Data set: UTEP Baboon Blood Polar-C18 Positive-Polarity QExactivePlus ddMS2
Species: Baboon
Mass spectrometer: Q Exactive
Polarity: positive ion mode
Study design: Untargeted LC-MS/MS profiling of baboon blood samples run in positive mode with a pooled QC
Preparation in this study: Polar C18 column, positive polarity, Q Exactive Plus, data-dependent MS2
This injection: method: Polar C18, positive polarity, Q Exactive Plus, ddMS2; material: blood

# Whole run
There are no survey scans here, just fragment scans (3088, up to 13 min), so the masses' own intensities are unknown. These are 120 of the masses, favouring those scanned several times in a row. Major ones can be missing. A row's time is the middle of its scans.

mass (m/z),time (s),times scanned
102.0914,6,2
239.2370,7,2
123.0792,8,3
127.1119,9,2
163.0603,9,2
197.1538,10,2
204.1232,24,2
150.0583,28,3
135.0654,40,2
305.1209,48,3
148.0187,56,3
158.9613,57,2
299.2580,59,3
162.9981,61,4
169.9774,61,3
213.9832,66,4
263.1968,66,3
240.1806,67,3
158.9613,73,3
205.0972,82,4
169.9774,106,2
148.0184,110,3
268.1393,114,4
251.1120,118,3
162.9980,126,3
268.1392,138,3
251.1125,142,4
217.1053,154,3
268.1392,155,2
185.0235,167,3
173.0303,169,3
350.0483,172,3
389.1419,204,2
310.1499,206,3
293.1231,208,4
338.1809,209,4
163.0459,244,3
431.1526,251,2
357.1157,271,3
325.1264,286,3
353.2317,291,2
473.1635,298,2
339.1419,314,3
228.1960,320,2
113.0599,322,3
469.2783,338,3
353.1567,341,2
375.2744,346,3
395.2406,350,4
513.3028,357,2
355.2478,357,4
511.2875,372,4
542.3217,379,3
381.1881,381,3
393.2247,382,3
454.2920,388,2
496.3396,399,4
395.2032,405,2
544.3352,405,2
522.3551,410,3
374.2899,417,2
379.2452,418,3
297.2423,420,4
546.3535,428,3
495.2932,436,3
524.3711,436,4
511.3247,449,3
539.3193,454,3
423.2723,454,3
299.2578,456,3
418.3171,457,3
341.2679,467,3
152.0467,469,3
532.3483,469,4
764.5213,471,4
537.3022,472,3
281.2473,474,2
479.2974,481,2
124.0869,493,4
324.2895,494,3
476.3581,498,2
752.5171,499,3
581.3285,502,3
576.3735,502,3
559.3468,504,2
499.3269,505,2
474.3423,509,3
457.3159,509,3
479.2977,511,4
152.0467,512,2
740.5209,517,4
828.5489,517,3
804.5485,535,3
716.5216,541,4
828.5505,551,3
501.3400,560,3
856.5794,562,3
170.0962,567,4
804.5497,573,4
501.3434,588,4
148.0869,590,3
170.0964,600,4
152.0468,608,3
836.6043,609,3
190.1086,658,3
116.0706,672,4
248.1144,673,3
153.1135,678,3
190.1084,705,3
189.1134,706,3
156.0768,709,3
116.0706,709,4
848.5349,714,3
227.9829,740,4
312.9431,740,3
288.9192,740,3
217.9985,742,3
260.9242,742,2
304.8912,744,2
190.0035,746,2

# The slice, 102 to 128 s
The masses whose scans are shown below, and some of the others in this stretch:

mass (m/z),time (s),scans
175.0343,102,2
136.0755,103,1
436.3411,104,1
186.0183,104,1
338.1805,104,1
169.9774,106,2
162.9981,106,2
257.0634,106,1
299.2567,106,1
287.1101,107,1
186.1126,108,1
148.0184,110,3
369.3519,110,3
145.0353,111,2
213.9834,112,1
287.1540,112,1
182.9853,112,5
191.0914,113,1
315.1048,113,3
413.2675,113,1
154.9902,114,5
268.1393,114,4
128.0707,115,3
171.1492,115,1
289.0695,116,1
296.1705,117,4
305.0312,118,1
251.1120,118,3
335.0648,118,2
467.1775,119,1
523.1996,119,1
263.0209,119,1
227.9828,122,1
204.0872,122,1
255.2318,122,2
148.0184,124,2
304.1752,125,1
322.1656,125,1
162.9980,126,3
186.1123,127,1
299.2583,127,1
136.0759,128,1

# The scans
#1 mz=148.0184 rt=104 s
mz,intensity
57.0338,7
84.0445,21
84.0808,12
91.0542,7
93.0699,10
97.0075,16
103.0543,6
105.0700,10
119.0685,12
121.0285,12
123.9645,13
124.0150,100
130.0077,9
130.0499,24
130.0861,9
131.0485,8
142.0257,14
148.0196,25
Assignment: Low-mass fragments fit 57.0338 C3H5O+.

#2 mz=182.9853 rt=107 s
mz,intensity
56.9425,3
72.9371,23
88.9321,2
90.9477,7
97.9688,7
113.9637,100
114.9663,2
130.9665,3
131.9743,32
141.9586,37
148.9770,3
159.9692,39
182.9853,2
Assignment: Likely inorganic or metal-containing ion. Estimated probability 0.80.

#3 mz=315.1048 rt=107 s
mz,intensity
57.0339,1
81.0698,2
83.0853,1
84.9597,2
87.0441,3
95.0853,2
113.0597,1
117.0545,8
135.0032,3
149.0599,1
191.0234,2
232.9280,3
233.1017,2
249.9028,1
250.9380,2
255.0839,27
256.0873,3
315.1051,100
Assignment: Ion C12H20NaO8+, likely [M+Na]+ of C12H20O8; structure open. Estimated probability 0.96. Likely class: Glycerolipids.
Annotated peaks: 315.1051: C12H20NaO8+ precursor; 255.0839: C10H16NaO6+ (loss of C2H4O2); 233.1017: C10H17O6+ (loss of C2H3NaO2); 149.0599: C9H9O2+; 117.0545: C5H9O3+; 95.0853: C7H11+; 87.0441: C4H7O2+; 81.0698: C6H9+

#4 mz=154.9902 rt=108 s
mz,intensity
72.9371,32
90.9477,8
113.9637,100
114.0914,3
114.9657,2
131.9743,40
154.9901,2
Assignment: Likely inorganic or metal-containing ion. Estimated probability 0.80.

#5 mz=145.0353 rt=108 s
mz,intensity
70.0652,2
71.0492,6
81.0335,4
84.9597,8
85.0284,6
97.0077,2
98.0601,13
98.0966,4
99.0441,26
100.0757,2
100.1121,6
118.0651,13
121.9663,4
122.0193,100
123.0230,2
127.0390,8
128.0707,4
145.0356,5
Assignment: Low-mass fragments fit 99.0441 C5H7O2+, 85.0284 C4H5O2+, 71.0492 C4H7O+.

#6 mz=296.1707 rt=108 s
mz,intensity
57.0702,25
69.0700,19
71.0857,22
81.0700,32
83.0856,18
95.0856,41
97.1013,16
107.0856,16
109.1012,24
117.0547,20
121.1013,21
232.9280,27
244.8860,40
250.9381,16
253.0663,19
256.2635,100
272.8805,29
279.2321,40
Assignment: Low-mass fragments fit 117.0547 C5H9O3+, 97.1013 C7H13+, 95.0856 C7H11+, 83.0856 C6H11+, 81.0700 C6H9+, 71.0857 C5H11+, 69.0700 C5H9+, 57.0702 C4H9+.

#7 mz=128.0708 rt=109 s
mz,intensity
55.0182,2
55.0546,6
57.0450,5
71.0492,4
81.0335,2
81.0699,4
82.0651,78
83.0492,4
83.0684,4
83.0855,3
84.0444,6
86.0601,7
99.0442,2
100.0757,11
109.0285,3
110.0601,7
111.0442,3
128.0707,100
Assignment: The ion is C6H10NO2+. Estimated probability 1.00. Likely class: Carboxylic acids and derivatives.
Annotated peaks: 128.0707: C6H10NO2+ precursor; 110.0601: C6H8NO+ (loss of H2O); 100.0757: C5H10NO+ (loss of CO); 86.0601: C4H8NO+ (loss of C2H2O); 84.0444: C4H6NO+ (loss of C2H4O); 83.0492: C5H7O+ (loss of CH3NO); 82.0651: C5H8N+ (loss of CH2O2); 71.0492: C4H7O+ (loss of C2H3NO); 55.0546: C4H7+ (loss of C2H3NO2)

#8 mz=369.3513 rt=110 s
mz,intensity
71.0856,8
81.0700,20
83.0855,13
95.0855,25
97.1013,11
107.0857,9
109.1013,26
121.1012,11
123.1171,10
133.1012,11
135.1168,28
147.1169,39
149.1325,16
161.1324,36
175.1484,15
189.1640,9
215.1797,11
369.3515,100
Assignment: The ion is C27H45+. Estimated probability 1.00. Likely class: Steroids and steroid derivatives.
Annotated peaks: 369.3515: C27H45+ precursor; 215.1797: C16H23+; 189.1640: C14H21+; 175.1484: C13H19+; 161.1324: C12H17+; 149.1325: C11H17+; 147.1169: C11H15+; 135.1168: C10H15+; 133.1012: C10H13+; 123.1171: C9H15+; 121.1012: C9H13+; 109.1013: C8H13+; 107.0857: C8H11+; 97.1013: C7H13+; 95.0855: C7H11+; 83.0855: C6H11+; 81.0700: C6H9+; 71.0856: C5H11+

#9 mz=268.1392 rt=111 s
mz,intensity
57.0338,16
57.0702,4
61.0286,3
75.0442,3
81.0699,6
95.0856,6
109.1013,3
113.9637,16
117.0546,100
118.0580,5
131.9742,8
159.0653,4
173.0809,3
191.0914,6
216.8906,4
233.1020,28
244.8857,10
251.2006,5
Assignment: Ion C10H22NO7+, likely [M+NH4]+ of C10H18O7; structure open. Estimated probability 0.99.
Structure candidates for C10H18O7 [M+NH4]+, most likely first: CC(=O)OCC(CO)OC(CO)COC(C)=O, p=0.15; [3-(3-acetyloxy-2-hydroxypropoxy)-2-hydroxypropyl] acetate, CC(=O)OCC(O)COCC(O)COC(C)=O, p=0.05; CC(=O)OC(CO)COCC(CO)OC(C)=O, p=0.05; [3-(2-acetyloxy-3-hydroxypropoxy)-2-hydroxypropyl] acetate, CC(=O)OCC(O)COCC(CO)OC(C)=O, p=0.04; not listed, p=0.71
Annotated peaks: 233.1020: C10H17O6+ (loss of H2O + NH3); 191.0914: C8H15O5+ (loss of C2H7NO2); 117.0546: C5H9O3+; 95.0856: C7H11+; 81.0699: C6H9+; 57.0338: C3H5O+

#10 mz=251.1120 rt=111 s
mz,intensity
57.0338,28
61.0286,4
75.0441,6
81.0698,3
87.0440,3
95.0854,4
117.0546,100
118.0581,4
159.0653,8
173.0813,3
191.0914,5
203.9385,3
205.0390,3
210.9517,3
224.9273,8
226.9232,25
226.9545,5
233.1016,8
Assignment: Comes out with scan 9, and together they fit one molecule, C10H18O7, as [M+NH4]+ there and [M+H]+ here. That would make the ion C10H19O7+.
Structure candidates for C10H18O7 [M+H]+, most likely first: CC(=O)OCC(CO)OC(CO)COC(C)=O, p=0.18; [2-acetyloxy-3-(2,3-dihydroxypropoxy)propyl] acetate, CC(=O)OCC(COCC(O)CO)OC(C)=O, p=0.10; CC(=O)OC(CO)COCC(CO)OC(C)=O, p=0.06; [3-(2-acetyloxy-3-hydroxypropoxy)-2-hydroxypropyl] acetate, CC(=O)OCC(O)COCC(CO)OC(C)=O, p=0.05; [3-(3-acetyloxy-2-hydroxypropoxy)-2-hydroxypropyl] acetate, CC(=O)OCC(O)COCC(O)COC(C)=O, p=0.05; not listed, p=0.56
Annotated peaks: 233.1016: C10H17O6+ (loss of H2O); 191.0914: C8H15O5+ (loss of C2H4O2); 159.0653: C7H11O4+ (loss of C3H8O3); 117.0546: C5H9O3+; 95.0854: C7H11+; 75.0441: C3H7O2+; 57.0338: C3H5O+

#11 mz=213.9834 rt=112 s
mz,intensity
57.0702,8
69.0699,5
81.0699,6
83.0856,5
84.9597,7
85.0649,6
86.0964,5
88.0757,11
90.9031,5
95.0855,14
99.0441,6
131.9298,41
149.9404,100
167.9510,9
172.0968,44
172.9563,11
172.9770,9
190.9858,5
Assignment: Not annotated.

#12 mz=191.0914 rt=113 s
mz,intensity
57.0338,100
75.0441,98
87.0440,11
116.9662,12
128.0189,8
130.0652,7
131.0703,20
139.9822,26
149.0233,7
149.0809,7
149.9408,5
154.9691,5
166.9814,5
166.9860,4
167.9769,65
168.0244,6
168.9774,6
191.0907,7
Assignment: Ion C8H15O5+, likely [M+H]+ of C8H14O5; structure open. Estimated probability 0.78.
Annotated peaks: 191.0907: C8H15O5+ precursor; 149.0809: C6H13O4+ (loss of C2H2O); 131.0703: C6H11O3+ (loss of C2H4O2); 87.0440: C4H7O2+; 75.0441: C3H7O2+; 57.0338: C3H5O+

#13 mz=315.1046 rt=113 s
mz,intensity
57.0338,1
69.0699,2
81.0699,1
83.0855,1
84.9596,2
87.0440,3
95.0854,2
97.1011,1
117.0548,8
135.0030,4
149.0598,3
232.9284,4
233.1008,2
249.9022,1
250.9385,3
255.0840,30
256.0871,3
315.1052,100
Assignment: Ion C12H20NaO8+, likely [M+Na]+ of C12H20O8; structure open. Estimated probability 0.96. Likely class: Glycerolipids.
Annotated peaks: 315.1052: C12H20NaO8+ precursor; 255.0840: C10H16NaO6+ (loss of C2H4O2); 149.0598: C9H9O2+; 117.0548: C5H9O3+; 95.0854: C7H11+; 87.0440: C4H7O2+; 81.0699: C6H9+; 69.0699: C5H9+

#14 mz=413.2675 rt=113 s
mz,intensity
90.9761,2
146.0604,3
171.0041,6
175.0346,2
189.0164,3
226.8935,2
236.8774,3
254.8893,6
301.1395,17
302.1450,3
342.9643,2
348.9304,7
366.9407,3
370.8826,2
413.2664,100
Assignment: The ion is C24H38NaO4+. This scan alone may not settle the call.

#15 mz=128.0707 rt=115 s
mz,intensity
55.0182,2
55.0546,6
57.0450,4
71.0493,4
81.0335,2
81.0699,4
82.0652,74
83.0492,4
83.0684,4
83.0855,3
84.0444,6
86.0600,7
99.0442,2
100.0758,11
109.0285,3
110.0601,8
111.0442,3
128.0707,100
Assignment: The ion is C6H10NO2+. Estimated probability 1.00. Likely class: Carboxylic acids and derivatives.
Annotated peaks: 128.0707: C6H10NO2+ precursor; 110.0601: C6H8NO+ (loss of H2O); 100.0758: C5H10NO+ (loss of CO); 86.0600: C4H8NO+ (loss of C2H2O); 84.0444: C4H6NO+ (loss of C2H4O); 83.0492: C5H7O+ (loss of CH3NO); 82.0652: C5H8N+ (loss of CH2O2); 71.0493: C4H7O+ (loss of C2H3NO); 55.0546: C4H7+ (loss of C2H3NO2)

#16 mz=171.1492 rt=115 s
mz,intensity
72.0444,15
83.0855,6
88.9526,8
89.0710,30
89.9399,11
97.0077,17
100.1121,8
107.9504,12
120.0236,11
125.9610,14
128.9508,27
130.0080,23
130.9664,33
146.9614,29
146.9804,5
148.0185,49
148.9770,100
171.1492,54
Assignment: Best ion formula, uncertain: C9H19N2O+. Much of the strong signal is not assigned to this ion.

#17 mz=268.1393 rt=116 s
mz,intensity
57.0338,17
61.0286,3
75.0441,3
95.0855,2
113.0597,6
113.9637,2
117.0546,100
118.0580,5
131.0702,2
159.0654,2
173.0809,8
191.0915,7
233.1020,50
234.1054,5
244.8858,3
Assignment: Ion C10H22NO7+, likely [M+NH4]+ of C10H18O7; structure open. Estimated probability 0.98.
Structure candidates for C10H18O7 [M+NH4]+, most likely first: CC(=O)OCC(CO)OC(CO)COC(C)=O, p=0.15; [3-(3-acetyloxy-2-hydroxypropoxy)-2-hydroxypropyl] acetate, CC(=O)OCC(O)COCC(O)COC(C)=O, p=0.05; CC(=O)OC(CO)COCC(CO)OC(C)=O, p=0.05; [3-(2-acetyloxy-3-hydroxypropoxy)-2-hydroxypropyl] acetate, CC(=O)OCC(O)COCC(CO)OC(C)=O, p=0.04; not listed, p=0.71
Annotated peaks: 233.1020: C10H17O6+ (loss of H2O + NH3); 191.0915: C8H15O5+ (loss of C2H7NO2); 173.0809: C8H13O4+; 117.0546: C5H9O3+; 113.0597: C6H9O2+; 57.0338: C3H5O+

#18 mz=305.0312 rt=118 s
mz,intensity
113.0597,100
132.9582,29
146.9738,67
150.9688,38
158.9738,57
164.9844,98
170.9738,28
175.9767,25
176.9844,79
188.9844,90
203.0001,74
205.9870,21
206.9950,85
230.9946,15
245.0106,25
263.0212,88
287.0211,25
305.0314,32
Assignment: Formula candidates: C9H16NaO6P2+ 0.09. Precursor loses H2O to 287.0211, C2H2O to 263.0212, C2H4O2 to 245.0106, C6H10O4 to 158.9738. Low-mass fragments fit 113.0597 C6H9O2+.

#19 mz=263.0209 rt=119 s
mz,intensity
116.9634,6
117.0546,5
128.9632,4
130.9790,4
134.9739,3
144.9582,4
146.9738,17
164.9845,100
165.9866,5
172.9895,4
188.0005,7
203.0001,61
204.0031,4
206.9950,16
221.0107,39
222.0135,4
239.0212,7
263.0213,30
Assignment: Likely iron adduct ion: FeC8H15O6+. Estimated probability 0.85.

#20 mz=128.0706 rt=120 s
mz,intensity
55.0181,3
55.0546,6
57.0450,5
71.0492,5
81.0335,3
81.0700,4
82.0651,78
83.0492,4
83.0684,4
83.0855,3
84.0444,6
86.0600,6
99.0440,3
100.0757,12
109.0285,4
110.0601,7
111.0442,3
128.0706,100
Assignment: The ion is C6H10NO2+. Estimated probability 1.00.
Annotated peaks: 128.0706: C6H10NO2+ precursor; 110.0601: C6H8NO+ (loss of H2O); 100.0757: C5H10NO+ (loss of CO); 86.0600: C4H8NO+ (loss of C2H2O); 84.0444: C4H6NO+ (loss of C2H4O); 83.0492: C5H7O+ (loss of CH3NO); 82.0651: C5H8N+ (loss of CH2O2); 71.0492: C4H7O+ (loss of C2H3NO); 55.0546: C4H7+ (loss of C2H3NO2)

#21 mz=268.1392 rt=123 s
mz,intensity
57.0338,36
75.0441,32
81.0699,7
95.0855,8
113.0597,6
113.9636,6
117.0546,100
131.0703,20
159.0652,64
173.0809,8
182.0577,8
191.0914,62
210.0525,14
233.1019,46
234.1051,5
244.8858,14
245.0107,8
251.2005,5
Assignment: Ion C10H22NO7+, likely [M+NH4]+ of C10H18O7; structure open. Estimated probability 0.98.
Structure candidates for C10H18O7 [M+NH4]+, most likely first: CC(=O)OCC(CO)OC(CO)COC(C)=O, p=0.15; [3-(3-acetyloxy-2-hydroxypropoxy)-2-hydroxypropyl] acetate, CC(=O)OCC(O)COCC(O)COC(C)=O, p=0.05; CC(=O)OC(CO)COCC(CO)OC(C)=O, p=0.05; [3-(2-acetyloxy-3-hydroxypropoxy)-2-hydroxypropyl] acetate, CC(=O)OCC(O)COCC(CO)OC(C)=O, p=0.04; not listed, p=0.71
Annotated peaks: 233.1019: C10H17O6+ (loss of H2O + NH3); 191.0914: C8H15O5+ (loss of C2H7NO2); 173.0809: C8H13O4+; 159.0652: C7H11O4+; 131.0703: C6H11O3+; 117.0546: C5H9O3+; 113.0597: C6H9O2+; 95.0855: C7H11+; 81.0699: C6H9+; 75.0441: C3H7O2+; 57.0338: C3H5O+

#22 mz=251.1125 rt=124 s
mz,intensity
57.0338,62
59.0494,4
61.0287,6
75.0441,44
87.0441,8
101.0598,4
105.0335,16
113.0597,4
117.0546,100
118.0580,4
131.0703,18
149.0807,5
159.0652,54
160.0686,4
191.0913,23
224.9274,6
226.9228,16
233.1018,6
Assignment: This mass peaks at the same time as that of scan 9, and the two masses fit one molecule, C10H18O7, as [M+NH4]+ there and [M+H]+ here. The ion is then C10H19O7+.
Structure candidates for C10H18O7 [M+H]+, most likely first: CC(=O)OCC(CO)OC(CO)COC(C)=O, p=0.18; [2-acetyloxy-3-(2,3-dihydroxypropoxy)propyl] acetate, CC(=O)OCC(COCC(O)CO)OC(C)=O, p=0.10; CC(=O)OC(CO)COCC(CO)OC(C)=O, p=0.06; [3-(2-acetyloxy-3-hydroxypropoxy)-2-hydroxypropyl] acetate, CC(=O)OCC(O)COCC(CO)OC(C)=O, p=0.05; [3-(3-acetyloxy-2-hydroxypropoxy)-2-hydroxypropyl] acetate, CC(=O)OCC(O)COCC(O)COC(C)=O, p=0.05; not listed, p=0.56
Annotated peaks: 233.1018: C10H17O6+ (loss of H2O); 191.0913: C8H15O5+ (loss of C2H4O2); 159.0652: C7H11O4+ (loss of C3H8O3); 149.0807: C6H13O4+; 131.0703: C6H11O3+; 117.0546: C5H9O3+; 113.0597: C6H9O2+; 105.0335: C7H5O+; 87.0441: C4H7O2+; 75.0441: C3H7O2+; 61.0287: C2H5O2+; 57.0338: C3H5O+

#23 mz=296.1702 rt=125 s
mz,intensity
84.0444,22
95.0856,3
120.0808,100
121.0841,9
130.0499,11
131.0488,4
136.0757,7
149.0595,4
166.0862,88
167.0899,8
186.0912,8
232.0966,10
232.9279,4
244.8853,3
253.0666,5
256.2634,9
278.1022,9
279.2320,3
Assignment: Formula candidates: C12H26NO7+ 0.39. Low-mass fragments fit 84.0444 C4H6NO+. Possible markers: 84.0444 (glutamate or glutamine fragment).

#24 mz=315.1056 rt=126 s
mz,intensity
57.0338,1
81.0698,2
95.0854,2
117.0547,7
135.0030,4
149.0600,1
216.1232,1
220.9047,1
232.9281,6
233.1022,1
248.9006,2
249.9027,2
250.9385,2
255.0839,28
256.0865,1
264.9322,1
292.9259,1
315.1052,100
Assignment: Ion C12H20NaO8+, likely [M+Na]+ of C12H20O8; structure open. Estimated probability 0.95. Likely class: Glycerolipids.
Annotated peaks: 315.1052: C12H20NaO8+ precursor; 255.0839: C10H16NaO6+ (loss of C2H4O2); 117.0547: C5H9O3+; 95.0854: C7H11+; 81.0698: C6H9+; 57.0338: C3H5O+

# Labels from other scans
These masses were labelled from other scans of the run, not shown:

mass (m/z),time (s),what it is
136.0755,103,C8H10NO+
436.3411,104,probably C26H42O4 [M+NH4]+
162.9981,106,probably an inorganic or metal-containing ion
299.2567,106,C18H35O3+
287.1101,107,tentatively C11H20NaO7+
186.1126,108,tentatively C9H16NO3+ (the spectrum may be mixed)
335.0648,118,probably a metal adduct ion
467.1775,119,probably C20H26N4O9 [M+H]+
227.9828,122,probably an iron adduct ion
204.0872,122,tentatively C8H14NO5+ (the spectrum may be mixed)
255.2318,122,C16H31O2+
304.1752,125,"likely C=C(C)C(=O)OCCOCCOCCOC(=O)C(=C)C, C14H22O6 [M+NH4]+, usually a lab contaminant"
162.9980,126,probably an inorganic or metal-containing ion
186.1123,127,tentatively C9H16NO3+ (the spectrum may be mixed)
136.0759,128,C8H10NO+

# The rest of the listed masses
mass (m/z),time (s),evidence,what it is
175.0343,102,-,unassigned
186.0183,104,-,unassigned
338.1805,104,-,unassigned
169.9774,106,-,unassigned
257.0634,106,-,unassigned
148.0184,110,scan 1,unassigned
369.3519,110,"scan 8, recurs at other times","C27H45+ (perhaps background, or a peak's tail)"
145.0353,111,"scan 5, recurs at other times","unassigned (perhaps background, or a peak's tail)"
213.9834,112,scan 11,unassigned
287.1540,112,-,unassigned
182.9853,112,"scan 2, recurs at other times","probably an inorganic or metal-containing ion (perhaps background, or a peak's tail)"
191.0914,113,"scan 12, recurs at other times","probably C8H14O5 [M+H]+ (perhaps background, or a peak's tail)"
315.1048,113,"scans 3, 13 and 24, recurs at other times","probably C12H20O8 [M+Na]+ (perhaps background, or a peak's tail)"
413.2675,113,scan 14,probably C24H38NaO4+
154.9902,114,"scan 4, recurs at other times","probably an inorganic or metal-containing ion (perhaps background, or a peak's tail)"
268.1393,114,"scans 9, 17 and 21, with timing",probably [M+NH4]+ of the molecule that gives 251.1120 (C10H18O7)
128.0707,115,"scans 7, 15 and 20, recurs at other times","C6H10NO2+ (perhaps background, or a peak's tail)"
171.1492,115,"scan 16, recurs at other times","tentatively C9H19N2O+ (the spectrum may be mixed) (perhaps background, or a peak's tail)"
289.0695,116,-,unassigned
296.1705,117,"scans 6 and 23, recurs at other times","unassigned (perhaps background, or a peak's tail)"
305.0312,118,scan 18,unassigned
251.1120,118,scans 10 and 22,probably C10H18O7 [M+H]+
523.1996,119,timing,probably [2M+Na]+ of the molecule that gives 251.1120 (C10H18O7)
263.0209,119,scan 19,probably an iron adduct ion
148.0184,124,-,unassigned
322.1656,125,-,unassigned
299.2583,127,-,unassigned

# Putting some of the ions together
- At 118 s, 3 masses probably come from one molecule, C10H18O7: 251.1120 [M+H]+, 268.1393 [M+NH4]+ and 523.1996 [2M+Na]+.